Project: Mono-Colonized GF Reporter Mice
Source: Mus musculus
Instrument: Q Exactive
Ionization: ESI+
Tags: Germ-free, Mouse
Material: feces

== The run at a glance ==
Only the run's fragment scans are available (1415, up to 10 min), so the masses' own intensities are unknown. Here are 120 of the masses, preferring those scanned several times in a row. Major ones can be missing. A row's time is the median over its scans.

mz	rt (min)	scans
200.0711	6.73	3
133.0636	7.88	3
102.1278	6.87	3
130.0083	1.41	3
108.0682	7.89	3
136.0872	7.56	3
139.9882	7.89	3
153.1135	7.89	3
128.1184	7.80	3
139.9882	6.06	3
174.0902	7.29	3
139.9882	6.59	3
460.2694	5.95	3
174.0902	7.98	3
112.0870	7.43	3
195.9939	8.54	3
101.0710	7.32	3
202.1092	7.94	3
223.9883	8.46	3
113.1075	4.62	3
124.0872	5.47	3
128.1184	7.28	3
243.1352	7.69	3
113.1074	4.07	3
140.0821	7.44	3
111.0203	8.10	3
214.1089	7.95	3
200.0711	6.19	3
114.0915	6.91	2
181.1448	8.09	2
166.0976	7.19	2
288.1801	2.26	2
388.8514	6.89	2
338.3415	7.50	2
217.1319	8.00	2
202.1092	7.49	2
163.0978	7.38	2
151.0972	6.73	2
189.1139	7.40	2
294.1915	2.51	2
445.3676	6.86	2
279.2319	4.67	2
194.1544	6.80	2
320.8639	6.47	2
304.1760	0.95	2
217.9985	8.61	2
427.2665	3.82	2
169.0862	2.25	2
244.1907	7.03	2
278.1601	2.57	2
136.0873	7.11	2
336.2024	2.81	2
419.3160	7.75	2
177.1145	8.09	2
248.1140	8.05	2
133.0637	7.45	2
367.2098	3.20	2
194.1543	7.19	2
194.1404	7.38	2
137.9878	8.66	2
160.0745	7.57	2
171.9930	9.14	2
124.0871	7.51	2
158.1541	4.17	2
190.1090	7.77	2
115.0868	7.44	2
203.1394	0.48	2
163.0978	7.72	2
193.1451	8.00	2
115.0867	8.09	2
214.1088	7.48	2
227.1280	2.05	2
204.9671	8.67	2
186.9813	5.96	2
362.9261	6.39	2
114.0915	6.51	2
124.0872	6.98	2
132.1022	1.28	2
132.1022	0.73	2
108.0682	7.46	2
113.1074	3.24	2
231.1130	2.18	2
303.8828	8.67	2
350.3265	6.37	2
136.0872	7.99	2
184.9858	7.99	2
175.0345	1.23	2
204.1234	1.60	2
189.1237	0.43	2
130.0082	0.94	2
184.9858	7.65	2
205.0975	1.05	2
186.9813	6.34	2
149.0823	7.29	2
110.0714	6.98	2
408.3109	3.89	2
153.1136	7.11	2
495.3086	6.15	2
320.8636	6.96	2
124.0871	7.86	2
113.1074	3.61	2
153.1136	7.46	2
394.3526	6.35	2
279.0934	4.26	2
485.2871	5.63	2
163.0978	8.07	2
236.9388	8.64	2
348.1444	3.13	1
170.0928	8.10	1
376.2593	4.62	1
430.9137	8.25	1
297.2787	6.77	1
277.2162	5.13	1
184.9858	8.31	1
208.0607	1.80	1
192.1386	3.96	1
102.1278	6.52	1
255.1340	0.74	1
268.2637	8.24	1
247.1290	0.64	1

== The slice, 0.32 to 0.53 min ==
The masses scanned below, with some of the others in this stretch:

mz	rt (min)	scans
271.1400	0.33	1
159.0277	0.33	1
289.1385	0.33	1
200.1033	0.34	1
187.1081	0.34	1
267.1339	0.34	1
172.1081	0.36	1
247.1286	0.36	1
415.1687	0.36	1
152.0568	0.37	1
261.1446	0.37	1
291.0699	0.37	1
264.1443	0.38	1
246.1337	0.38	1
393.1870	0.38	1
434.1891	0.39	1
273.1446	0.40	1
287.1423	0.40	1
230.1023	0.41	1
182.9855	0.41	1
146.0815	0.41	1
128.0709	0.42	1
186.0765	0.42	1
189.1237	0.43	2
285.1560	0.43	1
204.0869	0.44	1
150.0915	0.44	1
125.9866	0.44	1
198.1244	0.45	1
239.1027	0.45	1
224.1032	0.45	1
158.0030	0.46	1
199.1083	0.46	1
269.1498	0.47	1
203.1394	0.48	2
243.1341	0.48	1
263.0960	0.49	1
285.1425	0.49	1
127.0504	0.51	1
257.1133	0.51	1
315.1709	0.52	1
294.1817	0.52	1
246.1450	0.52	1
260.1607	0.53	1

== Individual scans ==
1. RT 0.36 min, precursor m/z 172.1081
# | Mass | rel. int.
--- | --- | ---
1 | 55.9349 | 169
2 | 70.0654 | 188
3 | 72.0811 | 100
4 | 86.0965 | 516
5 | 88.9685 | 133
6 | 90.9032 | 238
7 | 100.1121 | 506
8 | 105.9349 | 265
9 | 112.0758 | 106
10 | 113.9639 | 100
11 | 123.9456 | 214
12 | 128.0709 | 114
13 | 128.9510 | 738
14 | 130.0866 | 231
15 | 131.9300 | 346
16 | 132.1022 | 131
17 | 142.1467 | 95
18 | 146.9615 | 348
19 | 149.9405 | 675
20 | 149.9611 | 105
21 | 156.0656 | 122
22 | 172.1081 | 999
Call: Best ion formula, uncertain: C7H14N3O2+. Another ion of the same compound would help confirm this. Much of the strong signal is not assigned to this ion.

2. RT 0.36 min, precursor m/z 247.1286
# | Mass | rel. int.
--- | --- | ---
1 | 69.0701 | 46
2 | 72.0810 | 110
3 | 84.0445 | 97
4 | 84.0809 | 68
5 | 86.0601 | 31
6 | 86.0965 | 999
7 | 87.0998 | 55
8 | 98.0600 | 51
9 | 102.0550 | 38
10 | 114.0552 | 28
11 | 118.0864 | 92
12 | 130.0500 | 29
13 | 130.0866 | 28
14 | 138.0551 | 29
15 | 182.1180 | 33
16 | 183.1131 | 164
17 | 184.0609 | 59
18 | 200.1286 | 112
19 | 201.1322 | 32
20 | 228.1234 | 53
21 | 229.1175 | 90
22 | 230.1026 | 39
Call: C10H19N2O5+; most likely C10H18N2O5 as [M+H]+. No structure assigned. Likely class: Carboxylic acids and derivatives.
Possible structures for C10H18N2O5 [M+H]+ (probability):
Ile-Asp, CCC(C)C(N)C(=O)NC(CC(=O)O)C(=O)O, p=0.13
Leu-Asp, CC(C)CC(N)C(=O)NC(CC(=O)O)C(=O)O, p=0.11
Asp-Ile, CCC(C)C(NC(=O)C(N)CC(=O)O)C(=O)O, p=0.07
not listed, p=0.69
Peaks:
184.0609 C8H10NO4+
183.1131 C9H15N2O2+ (CH2O2 + H2O lost)
118.0864 C5H12NO2+ (C5H7NO3 lost)
98.0600 C5H8NO+ (C5H11NO4 lost)
86.0965 C5H12N+ (C5H7NO5 lost)
84.0809 C5H10N+ (C5H9NO5 lost)
84.0445 C4H6NO+ (C6H13NO4 lost)
72.0810 C4H10N+ (C6H9NO5 lost)
69.0701 C5H9+ (C5H10N2O5 lost)

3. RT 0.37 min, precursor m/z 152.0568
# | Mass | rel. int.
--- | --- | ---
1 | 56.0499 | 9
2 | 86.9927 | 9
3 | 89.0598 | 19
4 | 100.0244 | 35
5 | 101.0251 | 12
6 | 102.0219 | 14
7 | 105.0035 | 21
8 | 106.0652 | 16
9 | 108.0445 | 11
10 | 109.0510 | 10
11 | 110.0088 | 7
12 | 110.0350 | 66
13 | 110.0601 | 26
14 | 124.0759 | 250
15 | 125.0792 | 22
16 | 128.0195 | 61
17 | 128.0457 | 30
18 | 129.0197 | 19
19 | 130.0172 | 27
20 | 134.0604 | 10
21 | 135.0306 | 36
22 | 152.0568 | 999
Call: Best ion formula, uncertain: C5H6N5O+.

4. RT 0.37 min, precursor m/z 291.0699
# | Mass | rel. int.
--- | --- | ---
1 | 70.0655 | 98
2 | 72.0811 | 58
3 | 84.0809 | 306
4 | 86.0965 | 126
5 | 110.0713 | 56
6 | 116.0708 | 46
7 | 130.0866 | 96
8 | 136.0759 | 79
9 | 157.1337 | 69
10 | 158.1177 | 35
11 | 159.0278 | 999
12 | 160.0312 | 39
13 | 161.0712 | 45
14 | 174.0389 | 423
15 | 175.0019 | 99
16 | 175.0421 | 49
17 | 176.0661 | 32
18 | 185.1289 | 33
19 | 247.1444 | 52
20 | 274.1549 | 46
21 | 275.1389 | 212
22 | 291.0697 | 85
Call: Best ion formula, uncertain: C10H12N4NaO5+.
Possible structures for C10H12N4O5 [M+Na]+ (probability):
Inosine, O=c1nc[nH]c2c1ncn2C1OC(CO)C(O)C1O, p=0.36
not listed, p=0.64
Peaks:
291.0697 C10H12N4NaO5+ precursor
174.0389 C4H6N4O4+•
161.0712 C9H9N2O+ (CH3N2NaO4 lost)
159.0278 C5H4N4NaO+ (C5H8O4 lost)
136.0759 C8H10NO+ (C2H2N3NaO4 lost)
116.0708 C5H10NO2+ (C5H2N3NaO3 lost)
110.0713 C5H8N3+ (C5H4NNaO5 lost)
84.0809 C5H10N+
72.0811 C4H10N+
70.0655 C4H8N+

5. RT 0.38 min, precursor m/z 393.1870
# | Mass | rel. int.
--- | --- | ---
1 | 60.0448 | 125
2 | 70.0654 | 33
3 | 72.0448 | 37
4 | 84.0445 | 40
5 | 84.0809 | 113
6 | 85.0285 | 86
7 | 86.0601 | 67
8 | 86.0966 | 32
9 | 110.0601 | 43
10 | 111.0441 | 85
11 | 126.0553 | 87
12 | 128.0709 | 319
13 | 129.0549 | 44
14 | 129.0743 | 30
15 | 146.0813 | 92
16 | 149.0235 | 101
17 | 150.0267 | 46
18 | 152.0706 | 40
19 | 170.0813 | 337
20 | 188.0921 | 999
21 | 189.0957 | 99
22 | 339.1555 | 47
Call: C16H29N2O9+; most likely C16H28N2O9 as [M+H]+. No structure assigned.
Possible structures for C16H28N2O9 [M+H]+ (probability):
CC(=O)NC1C(O)C(C)OC(OC2C(O)C(C)OC(O)C2NC(C)=O)C1O (in silico), p=0.11
alpha-FucpNAc-(1->3)-FucpNAc, CC(=O)NC1C(OC2C(O)C(C)OC(O)C2NC(C)=O)OC(C)C(O)C1O, p=0.03
not listed, p=0.86
Peaks:
339.1555 C16H23N2O6+ (3 H2O lost)
188.0921 C8H14NO4+
170.0813 C8H12NO3+
149.0235 C8H5O3+
146.0813 C6H12NO3+
129.0549 C6H9O3+
128.0709 C6H10NO2+
126.0553 C6H8NO2+
111.0441 C6H7O2+
110.0601 C6H8NO+
86.0601 C4H8NO+
85.0285 C4H5O2+
84.0809 C5H10N+
60.0448 C2H6NO+

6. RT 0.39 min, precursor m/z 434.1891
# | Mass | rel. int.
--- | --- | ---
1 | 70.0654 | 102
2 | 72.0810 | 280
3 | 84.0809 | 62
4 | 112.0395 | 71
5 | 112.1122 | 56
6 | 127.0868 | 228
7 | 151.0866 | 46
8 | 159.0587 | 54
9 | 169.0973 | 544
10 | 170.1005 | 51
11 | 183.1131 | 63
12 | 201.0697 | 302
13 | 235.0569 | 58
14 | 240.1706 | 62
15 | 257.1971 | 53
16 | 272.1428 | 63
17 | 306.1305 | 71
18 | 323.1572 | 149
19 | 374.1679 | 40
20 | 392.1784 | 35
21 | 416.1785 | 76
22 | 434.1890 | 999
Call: C17H32N5O4S2+; most likely C17H31N5O4S2 as [M+H]+. No structure assigned. Likely class: Carboxylic acids and derivatives.
Peaks:
434.1890 C17H32N5O4S2+ precursor
416.1785 C17H30N5O3S2+ (H2O lost)
392.1784 C15H30N5O3S2+ (C2H2O lost)
374.1679 C15H28N5O2S2+ (C2H4O2 lost)
323.1572 C12H27N4O2S2+ (C5H5NO2 lost)
306.1305 C12H24N3O2S2+ (C5H8N2O2 lost)
272.1428 C12H22N3O2S+ (C5H10N2O2S lost)
257.1971 C12H25N4O2+ (C5H7NO2S2 lost)
240.1706 C12H22N3O2+ (C5H10N2O2S2 lost)
235.0569 C8H15N2O2S2+ (C9H17N3O2 lost)
183.1131 C9H15N2O2+
169.0973 C8H13N2O2+
159.0587 C6H11N2OS+
151.0866 C8H11N2O+
127.0868 C6H11N2O+
112.1122 C7H14N+
112.0395 C5H6NO2+
84.0809 C5H10N+
72.0810 C4H10N+
70.0654 C4H8N+

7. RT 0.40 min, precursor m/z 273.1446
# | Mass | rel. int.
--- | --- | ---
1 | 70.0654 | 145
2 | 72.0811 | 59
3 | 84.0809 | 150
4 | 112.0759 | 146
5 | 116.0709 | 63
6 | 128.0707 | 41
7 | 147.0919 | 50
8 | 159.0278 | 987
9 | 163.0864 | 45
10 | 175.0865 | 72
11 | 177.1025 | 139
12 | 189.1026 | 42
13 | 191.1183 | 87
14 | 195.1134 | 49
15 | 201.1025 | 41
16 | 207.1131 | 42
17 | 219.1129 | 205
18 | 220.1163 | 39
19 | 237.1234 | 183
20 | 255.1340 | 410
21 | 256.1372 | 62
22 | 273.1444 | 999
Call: C12H21N2O5+; most likely C12H20N2O5 as [M+H]+. No structure assigned.
Possible structures for C12H20N2O5 [M+H]+ (probability):
4-[5-(3,4-dihydroxybutyl)pyrazin-2-yl]butane-1,2,3-triol, OCC(O)CCc1cnc(CC(O)C(O)CO)cn1, p=0.06
1-[6-(4-hydroxybutyl)pyrazin-2-yl]butane-1,2,3,4-tetrol, OCCCCc1cncc(C(O)C(O)C(O)CO)n1, p=0.05
not listed, p=0.89
Peaks:
273.1444 C12H21N2O5+ precursor
255.1340 C12H19N2O4+ (H2O lost)
237.1234 C12H17N2O3+ (2 H2O lost)
219.1129 C12H15N2O2+ (3 H2O lost)
207.1131 C11H15N2O2+
201.1025 C12H13N2O+
195.1134 C10H15N2O2+ (C2H6O3 lost)
191.1183 C11H15N2O+
189.1026 C11H13N2O+
177.1025 C10H13N2O+
175.0865 C10H11N2O+
163.0864 C9H11N2O+
147.0919 C9H11N2+
128.0707 C6H10NO2+ (C6H11NO3 lost)
116.0709 C5H10NO2+ (C7H11NO3 lost)
112.0759 C6H10NO+ (C6H11NO4 lost)
84.0809 C5H10N+ (C7H11NO5 lost)
72.0811 C4H10N+
70.0654 C4H8N+

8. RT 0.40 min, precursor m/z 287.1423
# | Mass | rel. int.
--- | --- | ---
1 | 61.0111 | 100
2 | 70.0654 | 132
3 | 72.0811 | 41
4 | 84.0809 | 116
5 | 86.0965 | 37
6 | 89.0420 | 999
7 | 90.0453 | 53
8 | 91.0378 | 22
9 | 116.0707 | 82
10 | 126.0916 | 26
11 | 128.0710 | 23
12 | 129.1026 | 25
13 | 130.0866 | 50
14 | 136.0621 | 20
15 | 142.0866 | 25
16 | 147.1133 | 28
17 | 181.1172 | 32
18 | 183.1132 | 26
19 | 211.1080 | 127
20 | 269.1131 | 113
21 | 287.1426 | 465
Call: Best ion formula, uncertain: C13H23N2O3S+.
Peaks:
287.1426 C13H23N2O3S+ precursor
211.1080 C10H15N2O3+ (C3H8S lost)
130.0866 C6H12NO2+ (C7H11NOS lost)
116.0707 C5H10NO2+ (C8H13NOS lost)
89.0420 C4H9S+ (C9H14N2O3 lost)
84.0809 C5H10N+
72.0811 C4H10N+
70.0654 C4H8N+
61.0111 C2H5S+

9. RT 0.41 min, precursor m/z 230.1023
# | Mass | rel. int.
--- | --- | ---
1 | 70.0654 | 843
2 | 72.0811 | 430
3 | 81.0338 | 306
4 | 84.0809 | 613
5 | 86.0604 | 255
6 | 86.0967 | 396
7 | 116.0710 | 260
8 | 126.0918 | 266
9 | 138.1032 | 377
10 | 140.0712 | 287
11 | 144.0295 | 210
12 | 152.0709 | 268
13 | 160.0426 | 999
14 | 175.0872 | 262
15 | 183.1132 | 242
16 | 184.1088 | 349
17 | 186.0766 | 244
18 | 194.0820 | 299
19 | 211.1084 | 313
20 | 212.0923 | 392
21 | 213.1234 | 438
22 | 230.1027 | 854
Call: Elutes with scan 2, and together they fit one molecule, C10H18N2O5, as [M+H]+ there and [M+H-NH3]+ here. So this ion is probably C10H16NO5+.
Peaks:
230.1027 C10H16NO5+ precursor
212.0923 C10H14NO4+ (H2O lost)
194.0820 C10H12NO3+ (2 H2O lost)
186.0766 C8H12NO4+ (C2H4O lost)
152.0709 C8H10NO2+ (C2H6O3 lost)
144.0295 C5H6NO4+ (C5H10O lost)
140.0712 C7H10NO2+ (C3H6O3 lost)
126.0918 C7H12NO+ (C3H4O4 lost)
116.0710 C5H10NO2+ (C5H6O3 lost)
86.0967 C5H12N+ (C5H4O5 lost)
86.0604 C4H8NO+ (C6H8O4 lost)
84.0809 C5H10N+ (C5H6O5 lost)
81.0338 C5H5O+ (C5H11NO4 lost)
72.0811 C4H10N+ (C6H6O5 lost)
70.0654 C4H8N+ (C6H8O5 lost)

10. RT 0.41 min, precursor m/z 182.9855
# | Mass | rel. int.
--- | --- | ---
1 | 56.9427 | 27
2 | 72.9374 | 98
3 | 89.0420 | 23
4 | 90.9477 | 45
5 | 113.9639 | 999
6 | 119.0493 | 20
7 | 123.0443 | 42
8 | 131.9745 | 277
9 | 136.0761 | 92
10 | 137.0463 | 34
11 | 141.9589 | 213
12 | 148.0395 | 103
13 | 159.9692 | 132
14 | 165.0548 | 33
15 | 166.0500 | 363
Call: Reads as inorganic or metal-containing ion.

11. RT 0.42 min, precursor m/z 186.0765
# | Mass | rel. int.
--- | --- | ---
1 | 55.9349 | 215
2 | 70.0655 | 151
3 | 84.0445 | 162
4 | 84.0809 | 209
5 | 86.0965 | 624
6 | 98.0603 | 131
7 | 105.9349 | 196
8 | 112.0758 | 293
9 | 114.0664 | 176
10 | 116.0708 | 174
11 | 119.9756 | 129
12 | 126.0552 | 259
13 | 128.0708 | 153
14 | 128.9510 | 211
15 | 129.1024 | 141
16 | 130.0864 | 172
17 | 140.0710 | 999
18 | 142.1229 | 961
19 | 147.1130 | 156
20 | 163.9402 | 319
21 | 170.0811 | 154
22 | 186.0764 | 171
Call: Best ion formula, uncertain: C8H12NO4+.
Peaks:
186.0764 C8H12NO4+ precursor
140.0710 C7H10NO2+ (CH2O2 lost)
130.0864 C6H12NO2+ (C2O2 lost)
128.0708 C6H10NO2+ (C2H2O2 lost)
126.0552 C6H8NO2+ (C2H4O2 lost)
116.0708 C5H10NO2+ (C3H2O2 lost)
112.0758 C6H10NO+ (C2H2O3 lost)
98.0603 C5H8NO+ (C3H4O3 lost)
86.0965 C5H12N+ (C3O4 lost)
84.0809 C5H10N+ (C3H2O4 lost)
84.0445 C4H6NO+ (C4H6O3 lost)
70.0655 C4H8N+ (C4H4O4 lost)

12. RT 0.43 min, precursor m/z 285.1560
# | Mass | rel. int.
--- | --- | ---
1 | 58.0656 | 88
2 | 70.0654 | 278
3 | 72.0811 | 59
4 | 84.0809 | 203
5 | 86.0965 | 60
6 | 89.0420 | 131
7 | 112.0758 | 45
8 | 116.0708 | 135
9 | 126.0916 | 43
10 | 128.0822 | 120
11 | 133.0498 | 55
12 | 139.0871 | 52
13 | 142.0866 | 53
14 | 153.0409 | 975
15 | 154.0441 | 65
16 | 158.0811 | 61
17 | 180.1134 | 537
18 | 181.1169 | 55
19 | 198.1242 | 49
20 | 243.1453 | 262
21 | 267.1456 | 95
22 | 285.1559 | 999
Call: C12H21N4O4+; most likely C12H20N4O4 as [M+H]+. No structure assigned. Likely class: Carboxylic acids and derivatives.
Peaks:
285.1559 C12H21N4O4+ precursor
267.1456 C12H19N4O3+ (H2O lost)
243.1453 C10H19N4O3+ (C2H2O lost)
198.1242 C9H16N3O2+ (C3H5NO2 lost)
180.1134 C9H14N3O+ (C3H7NO3 lost)
158.0811 C7H12NO3+ (C5H9N3O lost)
153.0409 C5H5N4O2+ (C7H16O2 lost)
142.0866 C7H12NO2+ (C5H9N3O2 lost)
139.0871 C7H11N2O+ (C5H10N2O3 lost)
133.0498 C5H9O4+ (C7H12N4 lost)
128.0822 C5H10N3O+ (C7H11NO3 lost)
126.0916 C7H12NO+ (C5H9N3O3 lost)
116.0708 C5H10NO2+ (C7H11N3O2 lost)
112.0758 C6H10NO+ (C6H11N3O3 lost)
86.0965 C5H12N+ (C7H9N3O4 lost)
84.0809 C5H10N+
72.0811 C4H10N+
70.0654 C4H8N+
58.0656 C3H8N+

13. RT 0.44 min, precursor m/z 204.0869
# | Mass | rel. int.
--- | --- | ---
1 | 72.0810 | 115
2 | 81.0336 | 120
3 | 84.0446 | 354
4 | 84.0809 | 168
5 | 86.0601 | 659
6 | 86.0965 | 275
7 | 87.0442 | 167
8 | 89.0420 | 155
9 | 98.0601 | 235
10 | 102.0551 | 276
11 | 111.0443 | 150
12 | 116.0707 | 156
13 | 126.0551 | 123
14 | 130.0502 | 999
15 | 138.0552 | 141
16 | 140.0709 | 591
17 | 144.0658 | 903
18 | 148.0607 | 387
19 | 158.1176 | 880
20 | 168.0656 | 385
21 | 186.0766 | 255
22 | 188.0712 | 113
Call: [M+H]+ of C8H13NO5; a weak lead is 2-(propanoylamino)pentanedioic acid, CCC(=O)NC(CCC(=O)O)C(=O)O or something close to it.
Possible structures for C8H13NO5 [M+H]+ (probability):
2-(propanoylamino)pentanedioic acid, CCC(=O)NC(CCC(=O)O)C(=O)O, p=0.41
not listed, p=0.59
Peaks:
186.0766 C8H12NO4+ (H2O lost)
168.0656 C8H10NO3+ (2 H2O lost)
148.0607 C5H10NO4+ (C3H4O lost)
144.0658 C6H10NO3+ (C2H4O2 lost)
140.0709 C7H10NO2+ (CH2O2 + H2O lost)
138.0552 C7H8NO2+
130.0502 C5H8NO3+ (C3H6O2 lost)
126.0551 C6H8NO2+ (C2H6O3 lost)
116.0707 C5H10NO2+ (C3H4O3 lost)
111.0443 C6H7O2+ (C2H7NO3 lost)
102.0551 C4H8NO2+ (C4H6O3 lost)
98.0601 C5H8NO+ (C3H6O4 lost)
87.0442 C4H7O2+ (C4H7NO3 lost)
86.0965 C5H12N+ (C3H2O5 lost)
86.0601 C4H8NO+ (C4H6O4 lost)
84.0809 C5H10N+ (C3H4O5 lost)
84.0446 C4H6NO+ (C4H8O4 lost)
81.0336 C5H5O+ (C3H9NO4 lost)
72.0810 C4H10N+ (C4H4O5 lost)

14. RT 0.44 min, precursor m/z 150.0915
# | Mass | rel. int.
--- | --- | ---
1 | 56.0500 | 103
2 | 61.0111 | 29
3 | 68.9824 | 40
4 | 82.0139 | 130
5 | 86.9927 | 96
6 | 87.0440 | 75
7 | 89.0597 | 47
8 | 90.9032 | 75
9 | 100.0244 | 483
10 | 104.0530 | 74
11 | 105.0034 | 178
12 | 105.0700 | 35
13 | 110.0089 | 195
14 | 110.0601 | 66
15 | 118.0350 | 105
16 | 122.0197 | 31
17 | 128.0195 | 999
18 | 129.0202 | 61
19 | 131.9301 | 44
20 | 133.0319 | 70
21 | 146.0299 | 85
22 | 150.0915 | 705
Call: Best ion formula, uncertain: C9H12NO+. This spectrum alone may not be enough to confirm it. Much of the strong signal is not assigned to this ion.

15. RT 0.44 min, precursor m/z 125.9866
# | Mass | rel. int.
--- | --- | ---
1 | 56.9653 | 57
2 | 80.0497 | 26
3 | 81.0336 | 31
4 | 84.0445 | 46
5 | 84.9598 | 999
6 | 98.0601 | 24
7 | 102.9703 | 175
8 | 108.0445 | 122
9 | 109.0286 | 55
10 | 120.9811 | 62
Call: Probably not a sample metabolite as such: calcium adduct ion, CaC3H4NO2+.

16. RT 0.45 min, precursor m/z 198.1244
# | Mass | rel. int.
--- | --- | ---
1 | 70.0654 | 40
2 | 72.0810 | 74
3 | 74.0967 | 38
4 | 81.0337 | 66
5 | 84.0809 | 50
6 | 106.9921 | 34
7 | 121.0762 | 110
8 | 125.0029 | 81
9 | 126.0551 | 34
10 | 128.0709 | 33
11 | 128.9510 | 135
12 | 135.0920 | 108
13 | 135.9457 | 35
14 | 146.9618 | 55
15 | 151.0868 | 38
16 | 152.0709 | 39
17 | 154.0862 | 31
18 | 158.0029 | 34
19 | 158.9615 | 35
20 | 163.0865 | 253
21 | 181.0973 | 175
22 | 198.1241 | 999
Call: Best ion formula, uncertain: C9H16N3O2+.
Peaks:
198.1241 C9H16N3O2+ precursor
181.0973 C9H13N2O2+ (NH3 lost)
163.0865 C9H11N2O+ (H2O + NH3 lost)
154.0862 C8H12NO2+ (CH4N2 lost)
152.0709 C8H10NO2+ (CH6N2 lost)
151.0868 C8H11N2O+ (CH5NO lost)
135.0920 C8H11N2+ (CH5NO2 lost)
128.0709 C6H10NO2+ (C3H6N2 lost)
126.0551 C6H8NO2+ (C3H8N2 lost)
121.0762 C7H9N2+ (C2H7NO2 lost)
84.0809 C5H10N+ (C4H6N2O2 lost)
81.0337 C5H5O+ (C4H11N3O lost)
74.0967 C4H12N+ (C5H4N2O2 lost)
72.0810 C4H10N+ (C5H6N2O2 lost)
70.0654 C4H8N+ (C5H8N2O2 lost)

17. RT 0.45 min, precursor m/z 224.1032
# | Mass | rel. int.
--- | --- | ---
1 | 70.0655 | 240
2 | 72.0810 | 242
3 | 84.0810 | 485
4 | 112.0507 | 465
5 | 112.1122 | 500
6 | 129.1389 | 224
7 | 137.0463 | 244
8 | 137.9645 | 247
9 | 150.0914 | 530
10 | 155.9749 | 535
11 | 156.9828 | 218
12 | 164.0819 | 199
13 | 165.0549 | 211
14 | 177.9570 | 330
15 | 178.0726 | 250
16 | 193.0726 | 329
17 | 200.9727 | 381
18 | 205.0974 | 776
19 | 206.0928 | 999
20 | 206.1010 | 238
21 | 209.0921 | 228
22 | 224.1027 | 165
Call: Best ion formula, uncertain: C10H14N3O3+.
Peaks:
224.1027 C10H14N3O3+ precursor
206.0928 C10H12N3O2+ (H2O lost)
165.0549 C9H9O3+ (CH5N3 lost)
164.0819 C8H10N3O+ (C2H4O2 lost)
150.0914 C9H12NO+ (CH2N2O2 lost)
112.1122 C7H14N+ (C3N2O3 lost)
112.0507 C4H6N3O+ (C6H8O2 lost)
84.0810 C5H10N+ (C5H4N2O3 lost)
72.0810 C4H10N+ (C6H4N2O3 lost)
70.0655 C4H8N+ (C6H6N2O3 lost)

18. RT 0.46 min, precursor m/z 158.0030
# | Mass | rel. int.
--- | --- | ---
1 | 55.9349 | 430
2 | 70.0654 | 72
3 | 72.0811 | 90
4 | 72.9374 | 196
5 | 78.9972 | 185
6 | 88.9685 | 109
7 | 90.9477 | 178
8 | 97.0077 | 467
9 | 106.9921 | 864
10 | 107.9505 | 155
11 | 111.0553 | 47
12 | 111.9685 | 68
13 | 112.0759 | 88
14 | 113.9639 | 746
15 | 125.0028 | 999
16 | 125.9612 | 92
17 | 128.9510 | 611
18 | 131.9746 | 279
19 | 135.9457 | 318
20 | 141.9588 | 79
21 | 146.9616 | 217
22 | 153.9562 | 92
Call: Probably not a sample metabolite as such: iron adduct ion, FeC5H10O2+. A better scan would help confirm this.

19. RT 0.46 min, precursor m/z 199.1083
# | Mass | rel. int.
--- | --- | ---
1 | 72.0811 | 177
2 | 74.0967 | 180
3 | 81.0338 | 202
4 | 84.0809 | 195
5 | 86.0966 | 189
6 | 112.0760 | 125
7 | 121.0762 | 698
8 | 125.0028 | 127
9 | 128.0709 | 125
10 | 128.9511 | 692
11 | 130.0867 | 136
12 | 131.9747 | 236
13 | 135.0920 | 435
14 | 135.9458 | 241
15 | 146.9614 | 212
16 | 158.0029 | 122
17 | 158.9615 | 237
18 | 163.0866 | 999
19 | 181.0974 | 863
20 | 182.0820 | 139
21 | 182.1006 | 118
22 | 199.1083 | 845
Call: Best ion formula, uncertain: C9H15N2O3+.
Peaks:
199.1083 C9H15N2O3+ precursor
182.0820 C9H12NO3+ (NH3 lost)
181.0974 C9H13N2O2+ (H2O lost)
163.0866 C9H11N2O+ (2 H2O lost)
135.0920 C8H11N2+ (CH2O2 + H2O lost)
130.0867 C6H12NO2+ (C3H3NO lost)
128.0709 C6H10NO2+ (C3H5NO lost)
121.0762 C7H9N2+ (C2H6O3 lost)
112.0760 C6H10NO+ (C3H5NO2 lost)
86.0966 C5H12N+ (C4H3NO3 lost)
84.0809 C5H10N+ (C4H5NO3 lost)
81.0338 C5H5O+ (C4H10N2O2 lost)
74.0967 C4H12N+ (C5H3NO3 lost)
72.0811 C4H10N+ (C5H5NO3 lost)

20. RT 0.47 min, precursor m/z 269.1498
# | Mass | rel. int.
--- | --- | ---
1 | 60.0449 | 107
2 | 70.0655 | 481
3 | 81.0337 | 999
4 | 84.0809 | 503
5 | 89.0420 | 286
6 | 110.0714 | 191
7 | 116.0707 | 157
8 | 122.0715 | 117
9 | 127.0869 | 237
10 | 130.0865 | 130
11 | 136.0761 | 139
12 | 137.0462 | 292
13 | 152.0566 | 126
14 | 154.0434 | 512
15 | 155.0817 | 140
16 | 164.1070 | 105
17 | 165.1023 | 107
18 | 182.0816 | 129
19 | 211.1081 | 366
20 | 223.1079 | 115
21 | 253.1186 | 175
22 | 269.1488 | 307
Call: Best ion formula, uncertain: C13H21N2O4+. This spectrum alone may not be enough to confirm it.
Peaks:
269.1488 C13H21N2O4+ precursor
253.1186 C12H17N2O4+ (CH4 lost)
223.1079 C11H15N2O3+ (C2H6O lost)
211.1081 C10H15N2O3+ (C3H6O lost)
182.0816 C9H12NO3+ (C4H9NO lost)
165.1023 C9H13N2O+ (C4H8O3 lost)
164.1070 C10H14NO+ (C3H7NO3 lost)
155.0817 C7H11N2O2+ (C6H10O2 lost)
136.0761 C8H10NO+ (C5H11NO3 lost)
130.0865 C6H12NO2+ (C7H9NO2 lost)
127.0869 C6H11N2O+ (C7H10O3 lost)
116.0707 C5H10NO2+ (C8H11NO2 lost)
84.0809 C5H10N+ (C8H11NO4 lost)
81.0337 C5H5O+ (C8H16N2O3 lost)
70.0655 C4H8N+ (C9H13NO4 lost)
60.0449 C2H6NO+

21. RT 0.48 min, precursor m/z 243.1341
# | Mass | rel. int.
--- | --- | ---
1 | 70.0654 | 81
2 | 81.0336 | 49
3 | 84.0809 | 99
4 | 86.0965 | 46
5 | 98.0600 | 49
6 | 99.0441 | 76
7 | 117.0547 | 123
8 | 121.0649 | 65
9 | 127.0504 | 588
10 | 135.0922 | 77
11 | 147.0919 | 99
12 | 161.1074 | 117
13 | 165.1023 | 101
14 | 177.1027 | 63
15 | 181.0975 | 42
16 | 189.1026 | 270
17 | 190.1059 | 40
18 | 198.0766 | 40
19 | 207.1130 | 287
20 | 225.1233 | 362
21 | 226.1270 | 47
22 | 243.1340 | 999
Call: C11H19N2O4+; most likely C11H18N2O4 as [M+H]+. No structure assigned.
Peaks:
243.1340 C11H19N2O4+ precursor
225.1233 C11H17N2O3+ (H2O lost)
207.1130 C11H15N2O2+ (2 H2O lost)
198.0766 C9H12NO4+ (C2H7N lost)
189.1026 C11H13N2O+ (3 H2O lost)
181.0975 C9H13N2O2+ (C2H6O2 lost)
177.1027 C10H13N2O+
165.1023 C9H13N2O+ (C2H6O3 lost)
161.1074 C10H13N2+
147.0919 C9H11N2+
135.0922 C8H11N2+ (C3H8O4 lost)
127.0504 C5H7N2O2+ (C6H12O2 lost)
121.0649 C8H9O+ (C3H10N2O3 lost)
117.0547 C5H9O3+ (C6H10N2O lost)
99.0441 C5H7O2+ (C6H12N2O2 lost)
98.0600 C5H8NO+ (C6H11NO3 lost)
86.0965 C5H12N+ (C6H7NO4 lost)
84.0809 C5H10N+ (C6H9NO4 lost)
81.0336 C5H5O+ (C6H14N2O3 lost)
70.0654 C4H8N+ (C7H11NO4 lost)

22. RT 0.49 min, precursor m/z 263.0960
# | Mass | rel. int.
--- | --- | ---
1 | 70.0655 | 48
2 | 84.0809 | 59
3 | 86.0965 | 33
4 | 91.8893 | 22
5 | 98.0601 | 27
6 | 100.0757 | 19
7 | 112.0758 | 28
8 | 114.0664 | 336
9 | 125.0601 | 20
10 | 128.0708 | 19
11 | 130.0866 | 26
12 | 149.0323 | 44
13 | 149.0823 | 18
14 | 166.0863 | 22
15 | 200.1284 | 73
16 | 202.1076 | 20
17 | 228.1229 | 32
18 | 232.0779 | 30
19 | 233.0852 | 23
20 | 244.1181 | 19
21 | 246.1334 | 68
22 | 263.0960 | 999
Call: [M+H]+ of C12H14N4OS; best candidate, uncertain: Thiochrome, CC1=C(CCO)SC2=Nc3nc(C)ncc3CN21. This spectrum alone may not be enough to confirm it.
Possible structures for C12H14N4OS [M+H]+ (probability):
Thiochrome, CC1=C(CCO)SC2=Nc3nc(C)ncc3CN21, p=0.54
not listed, p=0.46
Peaks:
263.0960 C12H15N4OS+ precursor
233.0852 C11H13N4S+ (CH2O lost)
149.0823 C7H9N4+ (C5H6OS lost)
114.0664 C4H8N3O+ (C8H7NS lost)
112.0758 C6H10NO+ (C6H5N3S lost)
100.0757 C5H10NO+ (C7H5N3S lost)
98.0601 C5H8NO+ (C7H7N3S lost)
84.0809 C5H10N+ (C7H5N3OS lost)
70.0655 C4H8N+ (C8H7N3OS lost)

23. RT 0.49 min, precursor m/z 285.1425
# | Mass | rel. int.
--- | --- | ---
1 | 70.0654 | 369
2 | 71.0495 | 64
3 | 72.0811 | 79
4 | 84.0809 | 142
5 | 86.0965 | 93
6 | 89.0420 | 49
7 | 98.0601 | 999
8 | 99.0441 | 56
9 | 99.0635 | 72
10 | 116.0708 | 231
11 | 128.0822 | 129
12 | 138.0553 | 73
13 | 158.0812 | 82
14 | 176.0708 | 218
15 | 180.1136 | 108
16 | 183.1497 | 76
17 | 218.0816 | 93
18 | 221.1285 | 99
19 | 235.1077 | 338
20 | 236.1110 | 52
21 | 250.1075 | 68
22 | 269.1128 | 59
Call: Best ion formula, uncertain: C11H22N2NaO5+. Another ion of the same compound would help confirm this.
Peaks:
183.1497 C10H19N2O+ (CH3NaO4 lost)
176.0708 C10H10NO2+
158.0812 C7H12NO3+ (C4H10NNaO2 lost)
138.0553 C7H8NO2+
116.0708 C5H10NO2+ (C6H12NNaO3 lost)
99.0441 C5H7O2+ (C6H15N2NaO3 lost)
98.0601 C5H8NO+ (C6H14NNaO4 lost)
86.0965 C5H12N+ (C6H10NNaO5 lost)
84.0809 C5H10N+
72.0811 C4H10N+
71.0495 C4H7O+
70.0654 C4H8N+

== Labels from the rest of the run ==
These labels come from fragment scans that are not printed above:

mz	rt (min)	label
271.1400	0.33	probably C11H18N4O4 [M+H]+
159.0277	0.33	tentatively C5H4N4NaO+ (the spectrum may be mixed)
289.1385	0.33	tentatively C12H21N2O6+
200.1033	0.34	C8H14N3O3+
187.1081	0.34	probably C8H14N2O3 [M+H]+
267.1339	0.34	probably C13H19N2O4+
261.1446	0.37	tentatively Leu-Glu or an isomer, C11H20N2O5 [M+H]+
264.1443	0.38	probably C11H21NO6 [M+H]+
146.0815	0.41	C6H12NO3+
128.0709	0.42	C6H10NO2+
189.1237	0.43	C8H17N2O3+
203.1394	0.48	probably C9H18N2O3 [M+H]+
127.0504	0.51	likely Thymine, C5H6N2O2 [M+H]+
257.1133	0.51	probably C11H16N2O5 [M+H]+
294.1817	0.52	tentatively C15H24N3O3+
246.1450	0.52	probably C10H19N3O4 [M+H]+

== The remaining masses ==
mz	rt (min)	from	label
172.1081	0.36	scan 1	tentatively C7H14N3O2+ (the spectrum may be mixed)
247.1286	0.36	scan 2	probably C10H18N2O5 [M+H]+
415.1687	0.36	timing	probably [M+Na]+ of the molecule that gives 393.1870 (C16H28N2O9)
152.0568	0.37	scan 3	tentatively C5H6N5O+
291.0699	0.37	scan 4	tentatively C10H12N4NaO5+
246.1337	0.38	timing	probably [M+H-H2O]+ of the molecule that gives 264.1443 (C11H21NO6)
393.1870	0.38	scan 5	probably C16H28N2O9 [M+H]+
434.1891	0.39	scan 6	probably C17H31N5O4S2 [M+H]+
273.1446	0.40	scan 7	probably C12H20N2O5 [M+H]+
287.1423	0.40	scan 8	tentatively C13H23N2O3S+
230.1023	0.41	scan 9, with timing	probably [M+H-NH3]+ of the molecule that gives 247.1286 (C10H18N2O5)
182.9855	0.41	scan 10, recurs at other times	probably an inorganic or metal-containing ion (perhaps background, or a peak's tail)
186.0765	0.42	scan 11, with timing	probably [M+H-H2O]+ of the molecule that gives 204.0869 (tentatively 2-(propanoylamino)pentanedioic acid or an isomer)
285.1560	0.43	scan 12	probably C12H20N4O4 [M+H]+
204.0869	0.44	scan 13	tentatively 2-(propanoylamino)pentanedioic acid or an isomer, C8H13NO5 [M+H]+
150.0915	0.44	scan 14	tentatively C9H12NO+ (the spectrum may be mixed)
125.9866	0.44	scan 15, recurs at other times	probably a calcium adduct ion (perhaps background, or a peak's tail)
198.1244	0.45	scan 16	tentatively C9H16N3O2+
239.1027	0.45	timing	probably [M+H-H2O]+ of the molecule that gives 257.1133 (C11H16N2O5)
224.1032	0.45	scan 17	tentatively C10H14N3O3+
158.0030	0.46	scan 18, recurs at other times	probably an iron adduct ion (perhaps background, or a peak's tail)
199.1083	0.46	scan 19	tentatively C9H15N2O3+
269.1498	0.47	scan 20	tentatively C13H21N2O4+
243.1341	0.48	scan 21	probably C11H18N2O4 [M+H]+
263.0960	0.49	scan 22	tentatively Thiochrome, C12H14N4OS [M+H]+
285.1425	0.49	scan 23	tentatively C11H22N2NaO5+
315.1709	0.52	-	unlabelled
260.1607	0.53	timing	probably [M+NH4]+ of the molecule that gives 243.1341 (C11H18N2O4)

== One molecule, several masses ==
- At 0.36 min, 2 masses probably come from one molecule, C10H18N2O5: 247.1286 [M+H]+ and 230.1023 [M+H-NH3]+.
- At 0.38 min, 2 masses probably come from one molecule, C11H21NO6: 264.1443 [M+H]+ and 246.1337 [M+H-H2O]+.
- At 0.38 min, 2 masses probably come from one molecule, C16H28N2O9: 393.1870 [M+H]+ and 415.1687 [M+Na]+.
- At 0.44 min, 2 masses probably come from one molecule, tentatively 2-(propanoylamino)pentanedioic acid or an isomer (C8H13NO5): 204.0869 [M+H]+ and 186.0765 [M+H-H2O]+.
- At 0.48 min, 2 masses probably come from one molecule, C11H18N2O4: 243.1341 [M+H]+ and 260.1607 [M+NH4]+.
- At 0.51 min, 2 masses probably come from one molecule, C11H16N2O5: 257.1133 [M+H]+ and 239.1027 [M+H-H2O]+.